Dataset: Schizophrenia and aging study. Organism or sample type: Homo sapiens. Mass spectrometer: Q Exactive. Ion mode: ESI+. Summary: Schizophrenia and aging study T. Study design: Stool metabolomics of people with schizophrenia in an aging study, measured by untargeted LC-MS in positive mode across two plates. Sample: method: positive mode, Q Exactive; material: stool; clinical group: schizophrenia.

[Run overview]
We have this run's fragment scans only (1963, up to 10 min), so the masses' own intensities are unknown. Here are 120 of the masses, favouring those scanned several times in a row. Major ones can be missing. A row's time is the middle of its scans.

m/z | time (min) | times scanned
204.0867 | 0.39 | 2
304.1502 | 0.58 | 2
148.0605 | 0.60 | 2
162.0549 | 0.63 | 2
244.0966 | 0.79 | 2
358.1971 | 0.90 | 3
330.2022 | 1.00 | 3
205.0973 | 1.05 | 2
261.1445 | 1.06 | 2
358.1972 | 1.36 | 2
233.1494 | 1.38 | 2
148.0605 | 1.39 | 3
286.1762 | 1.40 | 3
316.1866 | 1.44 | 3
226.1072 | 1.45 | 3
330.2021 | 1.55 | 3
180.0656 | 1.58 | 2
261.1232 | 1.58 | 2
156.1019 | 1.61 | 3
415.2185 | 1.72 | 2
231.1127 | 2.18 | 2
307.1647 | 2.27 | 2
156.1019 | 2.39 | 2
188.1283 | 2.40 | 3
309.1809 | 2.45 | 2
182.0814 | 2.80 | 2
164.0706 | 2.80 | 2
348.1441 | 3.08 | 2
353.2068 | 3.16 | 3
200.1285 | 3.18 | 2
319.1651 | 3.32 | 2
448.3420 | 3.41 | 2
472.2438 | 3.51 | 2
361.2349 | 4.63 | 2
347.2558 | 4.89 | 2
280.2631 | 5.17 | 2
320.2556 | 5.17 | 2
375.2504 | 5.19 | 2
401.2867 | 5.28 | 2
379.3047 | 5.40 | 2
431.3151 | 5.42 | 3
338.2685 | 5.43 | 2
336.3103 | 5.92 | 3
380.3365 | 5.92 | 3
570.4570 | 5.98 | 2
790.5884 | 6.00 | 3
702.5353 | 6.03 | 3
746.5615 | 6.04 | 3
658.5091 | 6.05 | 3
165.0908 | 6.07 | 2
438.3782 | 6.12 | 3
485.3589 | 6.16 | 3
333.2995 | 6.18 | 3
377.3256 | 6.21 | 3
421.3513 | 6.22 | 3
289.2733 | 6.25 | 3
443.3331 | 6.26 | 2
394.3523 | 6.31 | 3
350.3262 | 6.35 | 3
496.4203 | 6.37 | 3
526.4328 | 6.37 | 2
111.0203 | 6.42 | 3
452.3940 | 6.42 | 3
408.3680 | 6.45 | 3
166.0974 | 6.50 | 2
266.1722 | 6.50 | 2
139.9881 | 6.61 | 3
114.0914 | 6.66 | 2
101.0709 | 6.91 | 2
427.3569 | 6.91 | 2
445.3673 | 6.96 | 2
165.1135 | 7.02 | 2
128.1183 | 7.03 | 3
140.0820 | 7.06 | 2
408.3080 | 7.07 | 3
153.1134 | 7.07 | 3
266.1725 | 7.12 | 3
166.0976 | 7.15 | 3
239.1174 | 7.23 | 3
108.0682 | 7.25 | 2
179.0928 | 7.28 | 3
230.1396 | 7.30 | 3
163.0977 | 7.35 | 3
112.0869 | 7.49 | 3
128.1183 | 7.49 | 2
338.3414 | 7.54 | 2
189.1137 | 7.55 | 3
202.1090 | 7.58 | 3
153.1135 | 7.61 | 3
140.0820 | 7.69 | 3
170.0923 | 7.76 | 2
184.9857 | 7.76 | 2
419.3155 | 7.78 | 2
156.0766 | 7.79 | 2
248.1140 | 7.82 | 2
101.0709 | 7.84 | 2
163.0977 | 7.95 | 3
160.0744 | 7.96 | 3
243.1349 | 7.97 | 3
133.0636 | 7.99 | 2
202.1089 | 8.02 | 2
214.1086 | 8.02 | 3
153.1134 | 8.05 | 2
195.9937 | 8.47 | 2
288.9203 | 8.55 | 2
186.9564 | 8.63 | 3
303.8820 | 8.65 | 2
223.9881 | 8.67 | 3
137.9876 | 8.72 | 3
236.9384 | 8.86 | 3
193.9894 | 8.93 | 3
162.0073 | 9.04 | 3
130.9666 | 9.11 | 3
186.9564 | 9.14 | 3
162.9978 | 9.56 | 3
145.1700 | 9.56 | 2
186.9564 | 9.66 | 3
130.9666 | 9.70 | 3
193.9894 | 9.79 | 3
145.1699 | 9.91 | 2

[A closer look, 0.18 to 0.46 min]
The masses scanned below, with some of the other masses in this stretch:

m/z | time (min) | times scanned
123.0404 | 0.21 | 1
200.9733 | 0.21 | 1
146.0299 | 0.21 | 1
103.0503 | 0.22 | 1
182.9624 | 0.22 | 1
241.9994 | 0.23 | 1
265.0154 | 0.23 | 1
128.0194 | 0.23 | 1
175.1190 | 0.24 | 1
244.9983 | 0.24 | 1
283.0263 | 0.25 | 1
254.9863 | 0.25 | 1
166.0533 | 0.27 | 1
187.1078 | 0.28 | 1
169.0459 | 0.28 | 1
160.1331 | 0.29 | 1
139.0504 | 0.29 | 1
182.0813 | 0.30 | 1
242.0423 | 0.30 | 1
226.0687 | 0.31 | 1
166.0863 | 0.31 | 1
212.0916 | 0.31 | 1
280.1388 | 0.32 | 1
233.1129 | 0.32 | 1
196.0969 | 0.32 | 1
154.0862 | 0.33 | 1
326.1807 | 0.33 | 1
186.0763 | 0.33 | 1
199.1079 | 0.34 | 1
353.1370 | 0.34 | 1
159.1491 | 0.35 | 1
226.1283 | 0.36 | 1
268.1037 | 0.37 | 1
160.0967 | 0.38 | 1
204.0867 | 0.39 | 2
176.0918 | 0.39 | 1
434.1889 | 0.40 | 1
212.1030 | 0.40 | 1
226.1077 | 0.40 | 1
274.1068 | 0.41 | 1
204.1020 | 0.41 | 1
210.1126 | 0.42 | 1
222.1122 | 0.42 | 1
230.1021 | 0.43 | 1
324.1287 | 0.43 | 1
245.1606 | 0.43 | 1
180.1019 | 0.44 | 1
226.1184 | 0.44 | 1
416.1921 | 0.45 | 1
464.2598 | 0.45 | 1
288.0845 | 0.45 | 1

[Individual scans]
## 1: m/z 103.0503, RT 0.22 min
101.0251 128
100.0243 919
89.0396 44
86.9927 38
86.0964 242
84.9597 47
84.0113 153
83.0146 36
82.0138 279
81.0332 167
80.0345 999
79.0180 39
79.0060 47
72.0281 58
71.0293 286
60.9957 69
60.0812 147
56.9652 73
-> Best ion formula, uncertain: C3H7N2O2+. The call may need more than this one scan. Much of the strong signal is not assigned to this ion.

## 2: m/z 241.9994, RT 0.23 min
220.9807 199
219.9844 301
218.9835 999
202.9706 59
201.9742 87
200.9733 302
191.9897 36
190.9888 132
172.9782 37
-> Likely inorganic or metal-containing ion.

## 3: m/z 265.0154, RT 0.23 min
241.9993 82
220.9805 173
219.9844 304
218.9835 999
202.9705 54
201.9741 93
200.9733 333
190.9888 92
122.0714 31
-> Likely inorganic or metal-containing ion.

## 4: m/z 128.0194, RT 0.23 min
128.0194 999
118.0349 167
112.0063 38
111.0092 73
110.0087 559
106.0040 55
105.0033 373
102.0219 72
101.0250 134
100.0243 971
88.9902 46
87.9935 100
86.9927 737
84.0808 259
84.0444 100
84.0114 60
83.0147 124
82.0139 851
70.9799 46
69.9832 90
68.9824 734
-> Reads as magnesium adduct ion (MgC3H6NO3+).

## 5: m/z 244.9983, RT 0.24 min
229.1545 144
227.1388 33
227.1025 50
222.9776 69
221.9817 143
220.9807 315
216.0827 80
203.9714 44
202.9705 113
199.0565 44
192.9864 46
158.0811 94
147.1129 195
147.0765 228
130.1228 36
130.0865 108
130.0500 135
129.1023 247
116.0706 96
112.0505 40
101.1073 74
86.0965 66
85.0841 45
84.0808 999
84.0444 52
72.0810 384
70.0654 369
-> No confident match or formula.

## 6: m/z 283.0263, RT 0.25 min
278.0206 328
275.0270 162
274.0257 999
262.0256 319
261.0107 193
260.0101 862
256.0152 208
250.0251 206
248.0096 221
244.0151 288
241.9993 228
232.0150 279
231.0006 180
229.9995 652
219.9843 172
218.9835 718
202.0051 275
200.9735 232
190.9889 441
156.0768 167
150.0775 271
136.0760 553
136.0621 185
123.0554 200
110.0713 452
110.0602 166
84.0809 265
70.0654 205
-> Losses from the precursor: HCN to 256.0152. Fragments with one fitting formula: 136.0621 C5H6N5+, 70.0654 C4H8N+. Often a marker: 136.0621 (protonated adenine), 70.0654 (proline immonium); isomers are possible.

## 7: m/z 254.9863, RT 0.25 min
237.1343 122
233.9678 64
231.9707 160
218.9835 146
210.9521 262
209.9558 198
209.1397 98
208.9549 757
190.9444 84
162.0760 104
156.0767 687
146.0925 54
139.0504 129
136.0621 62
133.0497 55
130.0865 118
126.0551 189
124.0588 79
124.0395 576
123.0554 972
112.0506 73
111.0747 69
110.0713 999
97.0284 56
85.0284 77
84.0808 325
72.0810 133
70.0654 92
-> No confident match or formula.

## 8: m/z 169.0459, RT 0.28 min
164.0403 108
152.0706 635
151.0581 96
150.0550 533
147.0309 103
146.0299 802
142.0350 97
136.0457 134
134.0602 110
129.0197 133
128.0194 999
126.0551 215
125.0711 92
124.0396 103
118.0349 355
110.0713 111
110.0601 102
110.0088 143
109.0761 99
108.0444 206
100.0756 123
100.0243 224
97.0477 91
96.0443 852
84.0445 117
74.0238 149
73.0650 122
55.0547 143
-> Reads as magnesium adduct ion (MgC5H9N2O3+). This scan alone may not settle the call.

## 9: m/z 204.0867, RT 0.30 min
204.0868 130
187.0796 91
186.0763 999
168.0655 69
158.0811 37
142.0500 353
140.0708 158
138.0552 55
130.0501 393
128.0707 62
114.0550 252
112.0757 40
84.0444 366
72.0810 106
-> Ion C8H14NO5+, likely [M+H]+ of C8H13NO5; structure open.
Peak assignments: 204.0868: C8H14NO5+ precursor | 186.0763: C8H12NO4+ (H2O lost) | 168.0655: C8H10NO3+ (2 H2O lost) | 142.0500: C6H8NO3+ (C2H6O2 lost) | 140.0708: C7H10NO2+ (CH2O2 + H2O lost) | 138.0552: C7H8NO2+ | 130.0501: C5H8NO3+ (C3H6O2 lost) | 128.0707: C6H10NO2+ (C2H4O3 lost) | 114.0550: C5H8NO2+ (C3H6O3 lost) | 112.0757: C6H10NO+ (C2H4O4 lost) | 84.0444: C4H6NO+ | 72.0810: C4H10N+

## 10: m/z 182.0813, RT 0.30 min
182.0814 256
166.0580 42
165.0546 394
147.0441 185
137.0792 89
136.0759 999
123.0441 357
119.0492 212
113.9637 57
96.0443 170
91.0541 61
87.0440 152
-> C9H11NO3, seen as [M+H]+. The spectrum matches Tyrosine, NC(Cc1ccc(O)cc1)C(=O)O (MSI level 2).
Peak assignments: 182.0814: C9H12NO3+ precursor | 165.0546: C9H9O3+ (NH3 lost) | 147.0441: C9H7O2+ (H2O + NH3 lost) | 136.0759: C8H10NO+ (CH2O2 lost) | 123.0441: C7H7O2+ (C2H5NO lost) | 119.0492: C8H7O+ (CH5NO2 lost) | 91.0541: C7H7+ (C2H5NO3 lost)

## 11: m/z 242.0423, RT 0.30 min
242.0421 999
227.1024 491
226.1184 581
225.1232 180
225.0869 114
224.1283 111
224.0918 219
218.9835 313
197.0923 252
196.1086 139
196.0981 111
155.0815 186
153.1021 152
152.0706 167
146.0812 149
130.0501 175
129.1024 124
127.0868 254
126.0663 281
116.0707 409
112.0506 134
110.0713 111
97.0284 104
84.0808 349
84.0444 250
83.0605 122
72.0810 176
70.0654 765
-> Elutes with scan 9, and together they fit one molecule, C8H13NO5, as [M+H]+ there and [M+K]+ here. The ion is then C8H13KNO5+.

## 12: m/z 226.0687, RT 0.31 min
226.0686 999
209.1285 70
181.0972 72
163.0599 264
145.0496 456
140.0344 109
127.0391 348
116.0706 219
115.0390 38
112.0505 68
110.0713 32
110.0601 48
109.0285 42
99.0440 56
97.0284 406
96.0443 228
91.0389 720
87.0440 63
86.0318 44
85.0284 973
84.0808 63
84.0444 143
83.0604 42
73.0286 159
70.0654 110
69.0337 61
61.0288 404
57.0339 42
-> Comes out with scan 9, and together they fit one molecule, C8H13NO5, as [M+H]+ there and [M+Na]+ here. The ion is then C8H13NNaO5+.
Peak assignments: 226.0686: C8H13NNaO5+ precursor | 163.0599: C6H11O5+ (C2H2NNa lost) | 145.0496: C6H9O4+ (C2H4NNaO lost) | 140.0344: C6H6NO3+ | 127.0391: C6H7O3+ (C2H6NNaO2 lost) | 116.0706: C5H10NO2+ | 110.0601: C6H8NO+ | 109.0285: C6H5O2+ | 99.0440: C5H7O2+ | 97.0284: C5H5O2+ | 96.0443: C5H6NO+ | 91.0389: C3H7O3+ | 87.0440: C4H7O2+ | 85.0284: C4H5O2+ | 84.0808: C5H10N+ | 84.0444: C4H6NO+ | 73.0286: C3H5O2+ | 70.0654: C4H8N+ | 69.0337: C4H5O+ | 61.0288: C2H5O2+ | 57.0339: C3H5O+

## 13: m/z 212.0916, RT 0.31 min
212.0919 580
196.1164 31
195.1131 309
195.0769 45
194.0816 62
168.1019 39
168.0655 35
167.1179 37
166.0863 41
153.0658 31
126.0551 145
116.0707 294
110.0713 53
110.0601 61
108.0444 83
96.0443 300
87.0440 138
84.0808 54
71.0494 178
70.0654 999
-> Best ion formula, uncertain: C10H14NO4+.
Peak assignments: 212.0919: C10H14NO4+ precursor | 194.0816: C10H12NO3+ (H2O lost) | 166.0863: C9H12NO2+ (CH2O2 lost) | 126.0551: C6H8NO2+ (C4H6O2 lost) | 116.0707: C5H10NO2+ (C5H4O2 lost) | 110.0601: C6H8NO+ | 108.0444: C6H6NO+ | 96.0443: C5H6NO+ | 87.0440: C4H7O2+ | 84.0808: C5H10N+ | 71.0494: C4H7O+ | 70.0654: C4H8N+

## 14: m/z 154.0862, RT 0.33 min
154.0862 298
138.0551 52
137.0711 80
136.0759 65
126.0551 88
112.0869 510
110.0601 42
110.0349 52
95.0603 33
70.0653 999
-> Best ion formula, uncertain: C8H12NO2+.
Peak assignments: 154.0862: C8H12NO2+ precursor | 138.0551: C7H8NO2+ (CH4 lost) | 136.0759: C8H10NO+ (H2O lost) | 126.0551: C6H8NO2+ (C2H4 lost) | 110.0601: C6H8NO+ (C2H4O lost) | 70.0653: C4H8N+ (C4H4O2 lost)

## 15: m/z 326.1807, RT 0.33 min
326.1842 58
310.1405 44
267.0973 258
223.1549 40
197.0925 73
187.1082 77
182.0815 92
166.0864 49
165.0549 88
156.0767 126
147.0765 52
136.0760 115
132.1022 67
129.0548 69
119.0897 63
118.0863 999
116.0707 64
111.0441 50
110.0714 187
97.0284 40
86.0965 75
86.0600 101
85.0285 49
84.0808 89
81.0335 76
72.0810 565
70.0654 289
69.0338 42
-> Ion C14H24N5O4+, likely [M+H]+ of C14H23N5O4; structure open. This scan alone may not settle the call.
Possible structures for C14H23N5O4 [M+H]+ (probability): 45% CC(N)C(=O)NC(Cc1cnc[nH]1)C(=O)NC(C(=O)O)C(C)C | 55% something else
Peak assignments: 326.1842: C14H24N5O4+ precursor | 197.0925: C9H13N2O3+ | 187.1082: C8H15N2O3+ | 182.0815: C9H12NO3+ | 166.0864: C9H12NO2+ | 165.0549: C9H9O3+ | 156.0767: C6H10N3O2+ | 147.0765: C5H11N2O3+ | 136.0760: C8H10NO+ | 132.1022: C6H14NO2+ | 129.0548: C6H9O3+ | 118.0863: C5H12NO2+ | 116.0707: C5H10NO2+ | 111.0441: C6H7O2+ | 110.0714: C5H8N3+ | 97.0284: C5H5O2+ | 86.0965: C5H12N+ | 86.0600: C4H8NO+ | 85.0285: C4H5O2+ | 84.0808: C5H10N+ | 81.0335: C5H5O+ | 72.0810: C4H10N+ | 70.0654: C4H8N+ | 69.0338: C4H5O+

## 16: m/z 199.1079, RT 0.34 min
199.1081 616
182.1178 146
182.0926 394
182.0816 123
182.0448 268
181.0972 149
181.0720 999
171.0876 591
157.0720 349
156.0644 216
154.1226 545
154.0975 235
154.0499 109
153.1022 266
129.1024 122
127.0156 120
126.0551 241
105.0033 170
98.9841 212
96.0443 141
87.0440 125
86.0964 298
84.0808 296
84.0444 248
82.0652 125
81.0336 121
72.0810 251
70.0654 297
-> Comes out with scan 10, and the two masses fit one molecule, C9H11NO3, as [M+H]+ there and [M+NH4]+ here. So this ion is probably C9H15N2O3+.

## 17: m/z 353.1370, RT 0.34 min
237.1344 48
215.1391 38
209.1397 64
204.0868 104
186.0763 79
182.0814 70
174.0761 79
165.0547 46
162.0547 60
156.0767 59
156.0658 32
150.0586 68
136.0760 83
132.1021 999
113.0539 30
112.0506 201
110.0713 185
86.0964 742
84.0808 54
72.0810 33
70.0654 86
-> Fragments with one fitting formula: 174.0761 C7H12NO4+, 156.0767 C6H10N3O2+, 136.0760 C8H10NO+, 132.1021 C6H14NO2+, 112.0506 C4H6N3O+, 110.0713 C5H8N3+, 86.0964 C5H12N+, 84.0808 C5H10N+, 70.0654 C4H8N+. Often a marker: 110.0713 (histidine immonium), 86.0964 (leucine or isoleucine immonium); isomers are possible.

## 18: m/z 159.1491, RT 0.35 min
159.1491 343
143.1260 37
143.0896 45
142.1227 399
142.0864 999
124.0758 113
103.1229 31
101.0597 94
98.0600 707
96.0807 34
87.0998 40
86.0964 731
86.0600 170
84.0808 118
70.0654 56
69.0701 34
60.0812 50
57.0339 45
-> Ion C8H19N2O+, likely [M+H]+ of C8H18N2O; structure open. Much of the strong signal is not assigned to this ion.

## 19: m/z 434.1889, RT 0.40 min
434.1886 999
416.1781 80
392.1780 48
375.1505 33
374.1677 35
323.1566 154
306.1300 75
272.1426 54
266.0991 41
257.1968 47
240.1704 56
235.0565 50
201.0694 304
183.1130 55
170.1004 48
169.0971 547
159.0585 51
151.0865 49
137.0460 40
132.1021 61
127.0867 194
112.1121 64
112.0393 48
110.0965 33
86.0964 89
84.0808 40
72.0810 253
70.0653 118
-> Ion C17H32N5O4S2+, likely [M+H]+ of C17H31N5O4S2; structure open.
Peak assignments: 434.1886: C17H32N5O4S2+ precursor | 416.1781: C17H30N5O3S2+ (H2O lost) | 392.1780: C15H30N5O3S2+ (C2H2O lost) | 374.1677: C15H28N5O2S2+ (C2H4O2 lost) | 323.1566: C12H27N4O2S2+ | 306.1300: C12H24N3O2S2+ | 272.1426: C12H22N3O2S+ | 266.0991: C9H20N3O2S2+ | 257.1968: C12H25N4O2+ | 240.1704: C12H22N3O2+ | 235.0565: C8H15N2O2S2+ | 183.1130: C9H15N2O2+ | 169.0971: C8H13N2O2+ | 159.0585: C6H11N2OS+ | 151.0865: C8H11N2O+ | 132.1021: C6H14NO2+ | 127.0867: C6H11N2O+ | 112.1121: C7H14N+ | 112.0393: C5H6NO2+ | 110.0965: C7H12N+ | 86.0964: C5H12N+ | 84.0808: C5H10N+ | 72.0810: C4H10N+ | 70.0653: C4H8N+

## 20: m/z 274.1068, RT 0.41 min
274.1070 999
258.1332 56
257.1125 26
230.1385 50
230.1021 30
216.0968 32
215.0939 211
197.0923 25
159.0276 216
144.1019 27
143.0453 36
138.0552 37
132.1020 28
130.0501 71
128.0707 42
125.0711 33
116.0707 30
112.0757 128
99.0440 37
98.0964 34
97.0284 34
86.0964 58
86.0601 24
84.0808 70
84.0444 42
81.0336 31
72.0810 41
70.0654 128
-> Best ion formula, uncertain: C15H16NO4+. This scan alone may not settle the call.
Peak assignments: 274.1070: C15H16NO4+ precursor | 215.0939: C13H13NO2+• | 138.0552: C7H8NO2+ | 130.0501: C5H8NO3+ | 128.0707: C6H10NO2+ | 116.0707: C5H10NO2+ | 112.0757: C6H10NO+ | 99.0440: C5H7O2+ | 97.0284: C5H5O2+ | 86.0601: C4H8NO+ | 84.0808: C5H10N+ | 84.0444: C4H6NO+ | 81.0336: C5H5O+ | 72.0810: C4H10N+ | 70.0654: C4H8N+

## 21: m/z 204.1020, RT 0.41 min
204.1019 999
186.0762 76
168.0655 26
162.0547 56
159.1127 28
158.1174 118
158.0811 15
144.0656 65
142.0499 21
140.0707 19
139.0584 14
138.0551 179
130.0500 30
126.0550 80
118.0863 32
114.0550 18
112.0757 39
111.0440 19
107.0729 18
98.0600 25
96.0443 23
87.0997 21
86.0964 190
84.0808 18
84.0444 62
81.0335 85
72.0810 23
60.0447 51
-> Best ion formula, uncertain: C12H14NO2+.
Peak assignments: 204.1019: C12H14NO2+ precursor | 162.0547: C9H8NO2+ (C3H6 lost) | 140.0707: C7H10NO2+ (C5H4 lost) | 138.0551: C7H8NO2+ (C5H6 lost) | 126.0550: C6H8NO2+ (C6H6 lost) | 114.0550: C5H8NO2+ (C7H6 lost) | 112.0757: C6H10NO+ (C6H4O lost) | 111.0440: C6H7O2+ (C6H7N lost) | 98.0600: C5H8NO+ | 96.0443: C5H6NO+ | 84.0808: C5H10N+ | 84.0444: C4H6NO+ | 81.0335: C5H5O+ | 72.0810: C4H10N+ | 60.0447: C2H6NO+

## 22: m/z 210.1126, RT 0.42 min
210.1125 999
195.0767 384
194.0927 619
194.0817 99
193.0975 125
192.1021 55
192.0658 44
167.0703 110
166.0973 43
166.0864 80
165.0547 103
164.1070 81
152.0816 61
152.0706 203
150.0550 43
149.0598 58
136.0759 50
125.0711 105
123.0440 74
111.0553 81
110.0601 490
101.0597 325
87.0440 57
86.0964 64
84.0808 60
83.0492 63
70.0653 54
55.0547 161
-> Ion C11H16NO3+, likely [M+H]+ of C11H15NO3; structure open.
Possible structures for C11H15NO3 [M+H]+ (probability): 13% p-Lactophenetide, CCOc1ccc(NC(=O)C(C)O)cc1 | 87% something else
Peak assignments: 210.1125: C11H16NO3+ precursor | 194.0817: C10H12NO3+ (CH4 lost) | 192.1021: C11H14NO2+ (H2O lost) | 167.0703: C9H11O3+ (C2H5N lost) | 166.0864: C9H12NO2+ (C2H4O lost) | 165.0547: C9H9O3+ (C2H7N lost) | 164.1070: C10H14NO+ (CH2O2 lost) | 152.0706: C8H10NO2+ (C3H6O lost) | 150.0550: C8H8NO2+ (C3H8O lost) | 149.0598: C9H9O2+ (C2H7NO lost) | 136.0759: C8H10NO+ (C3H6O2 lost) | 123.0440: C7H7O2+ (C4H9NO lost) | 110.0601: C6H8NO+ | 101.0597: C5H9O2+ | 87.0440: C4H7O2+ | 86.0964: C5H12N+ | 84.0808: C5H10N+ | 83.0492: C5H7O+ | 70.0653: C4H8N+ | 55.0547: C4H7+

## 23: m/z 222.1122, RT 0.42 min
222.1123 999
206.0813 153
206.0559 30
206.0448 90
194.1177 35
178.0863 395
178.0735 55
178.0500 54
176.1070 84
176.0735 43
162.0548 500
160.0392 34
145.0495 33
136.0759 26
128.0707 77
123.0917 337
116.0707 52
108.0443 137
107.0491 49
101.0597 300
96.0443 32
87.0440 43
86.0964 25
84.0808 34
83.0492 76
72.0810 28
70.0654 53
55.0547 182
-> Ion C12H16NO3+, likely [M+H]+ of C12H15NO3; structure open.
Peak assignments: 222.1123: C12H16NO3+ precursor | 206.0813: C11H12NO3+ (CH4 lost) | 194.1177: C11H16NO2+ (CO lost) | 178.0863: C10H12NO2+ (C2H4O lost) | 178.0500: C9H8NO3+ (C3H8 lost) | 176.1070: C11H14NO+ (CH2O2 lost) | 162.0548: C9H8NO2+ (C3H8O lost) | 160.0392: C9H6NO2+ | 136.0759: C8H10NO+ (C4H6O2 lost) | 128.0707: C6H10NO2+ (C6H6O lost) | 116.0707: C5H10NO2+ | 108.0443: C6H6NO+ | 107.0491: C7H7O+ | 101.0597: C5H9O2+ | 96.0443: C5H6NO+ | 87.0440: C4H7O2+ | 86.0964: C5H12N+ | 84.0808: C5H10N+ | 83.0492: C5H7O+ | 72.0810: C4H10N+ | 70.0654: C4H8N+ | 55.0547: C4H7+

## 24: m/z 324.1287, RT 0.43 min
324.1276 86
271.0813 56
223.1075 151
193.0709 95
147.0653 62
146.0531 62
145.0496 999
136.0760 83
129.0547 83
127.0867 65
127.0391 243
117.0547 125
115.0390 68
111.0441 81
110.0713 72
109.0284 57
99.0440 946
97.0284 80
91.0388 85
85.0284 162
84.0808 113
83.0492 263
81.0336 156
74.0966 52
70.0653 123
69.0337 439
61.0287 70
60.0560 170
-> Ion C12H22NO9+, likely [M+NH4]+ of C12H18O9; structure open.
Peak assignments: 324.1276: C12H22NO9+ precursor | 271.0813: C12H15O7+ (2 H2O + NH3 lost) | 193.0709: C7H13O6+ | 147.0653: C6H11O4+ | 145.0496: C6H9O4+ | 129.0547: C6H9O3+ | 127.0391: C6H7O3+ | 117.0547: C5H9O3+ | 115.0390: C5H7O3+ | 111.0441: C6H7O2+ | 109.0284: C6H5O2+ | 99.0440: C5H7O2+ | 97.0284: C5H5O2+ | 91.0388: C3H7O3+ | 85.0284: C4H5O2+ | 83.0492: C5H7O+ | 81.0336: C5H5O+ | 69.0337: C4H5O+ | 61.0287: C2H5O2+

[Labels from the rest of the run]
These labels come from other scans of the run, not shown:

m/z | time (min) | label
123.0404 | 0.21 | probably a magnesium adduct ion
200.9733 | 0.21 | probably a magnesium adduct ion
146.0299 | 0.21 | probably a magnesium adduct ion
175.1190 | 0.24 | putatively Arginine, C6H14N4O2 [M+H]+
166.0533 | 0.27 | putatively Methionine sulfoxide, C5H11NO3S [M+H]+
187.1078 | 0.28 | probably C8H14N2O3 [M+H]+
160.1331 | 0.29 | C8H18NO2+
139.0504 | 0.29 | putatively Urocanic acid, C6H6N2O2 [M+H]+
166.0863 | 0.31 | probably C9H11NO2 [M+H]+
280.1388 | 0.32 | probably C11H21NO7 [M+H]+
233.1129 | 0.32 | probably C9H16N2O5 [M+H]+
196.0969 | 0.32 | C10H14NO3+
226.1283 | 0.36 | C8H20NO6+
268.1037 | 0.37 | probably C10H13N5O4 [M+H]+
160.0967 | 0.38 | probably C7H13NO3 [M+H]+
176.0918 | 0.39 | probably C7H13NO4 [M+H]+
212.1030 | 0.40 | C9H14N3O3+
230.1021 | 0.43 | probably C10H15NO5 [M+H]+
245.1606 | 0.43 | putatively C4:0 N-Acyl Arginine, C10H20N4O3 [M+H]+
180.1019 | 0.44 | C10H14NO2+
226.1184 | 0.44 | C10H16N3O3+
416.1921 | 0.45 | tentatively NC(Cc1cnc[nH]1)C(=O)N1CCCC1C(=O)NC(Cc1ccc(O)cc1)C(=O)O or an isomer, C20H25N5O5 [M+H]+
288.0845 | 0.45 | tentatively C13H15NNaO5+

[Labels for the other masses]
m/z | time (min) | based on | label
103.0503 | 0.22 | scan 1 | tentatively C3H7N2O2+ (the spectrum may be mixed)
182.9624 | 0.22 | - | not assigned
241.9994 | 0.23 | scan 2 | probably an inorganic or metal-containing ion
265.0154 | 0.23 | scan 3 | probably an inorganic or metal-containing ion
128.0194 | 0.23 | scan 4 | probably a magnesium adduct ion
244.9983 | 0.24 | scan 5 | not assigned
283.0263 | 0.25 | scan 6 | not assigned
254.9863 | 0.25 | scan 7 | not assigned
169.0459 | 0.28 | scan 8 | probably a magnesium adduct ion
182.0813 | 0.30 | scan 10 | putatively Tyrosine, C9H11NO3 [M+H]+
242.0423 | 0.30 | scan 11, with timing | probably [M+K]+ of the molecule that gives 204.0867 (C8H13NO5)
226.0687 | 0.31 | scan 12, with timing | probably [M+Na]+ of the molecule that gives 204.0867 (C8H13NO5)
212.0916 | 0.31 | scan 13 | tentatively C10H14NO4+
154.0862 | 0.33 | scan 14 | tentatively C8H12NO2+
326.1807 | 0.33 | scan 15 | probably C14H23N5O4 [M+H]+
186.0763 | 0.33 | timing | probably [M+H-H2O]+ of the molecule that gives 204.0867 (C8H13NO5)
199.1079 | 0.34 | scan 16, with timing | probably [M+NH4]+ of the molecule that gives 182.0813 (putatively Tyrosine)
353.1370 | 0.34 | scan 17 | not assigned
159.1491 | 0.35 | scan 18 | probably C8H18N2O [M+H]+ (the spectrum may be mixed)
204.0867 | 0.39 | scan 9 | probably C8H13NO5 [M+H]+
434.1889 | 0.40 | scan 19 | probably C17H31N5O4S2 [M+H]+
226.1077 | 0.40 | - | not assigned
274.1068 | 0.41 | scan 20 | tentatively C15H16NO4+
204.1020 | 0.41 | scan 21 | tentatively C12H14NO2+
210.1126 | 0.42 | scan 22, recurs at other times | probably C11H15NO3 [M+H]+ (perhaps background, or a peak's tail)
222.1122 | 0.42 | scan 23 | probably C12H15NO3 [M+H]+
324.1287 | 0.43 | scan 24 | probably C12H18O9 [M+NH4]+
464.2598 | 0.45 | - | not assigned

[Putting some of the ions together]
- At 0.30 min, 2 masses probably come from one molecule, putatively Tyrosine (C9H11NO3): 182.0813 [M+H]+ and 199.1079 [M+NH4]+.
- At 0.39 min, 4 masses probably come from one molecule, C8H13NO5: 204.0867 [M+H]+, 226.0687 [M+Na]+, 242.0423 [M+K]+ and 186.0763 [M+H-H2O]+.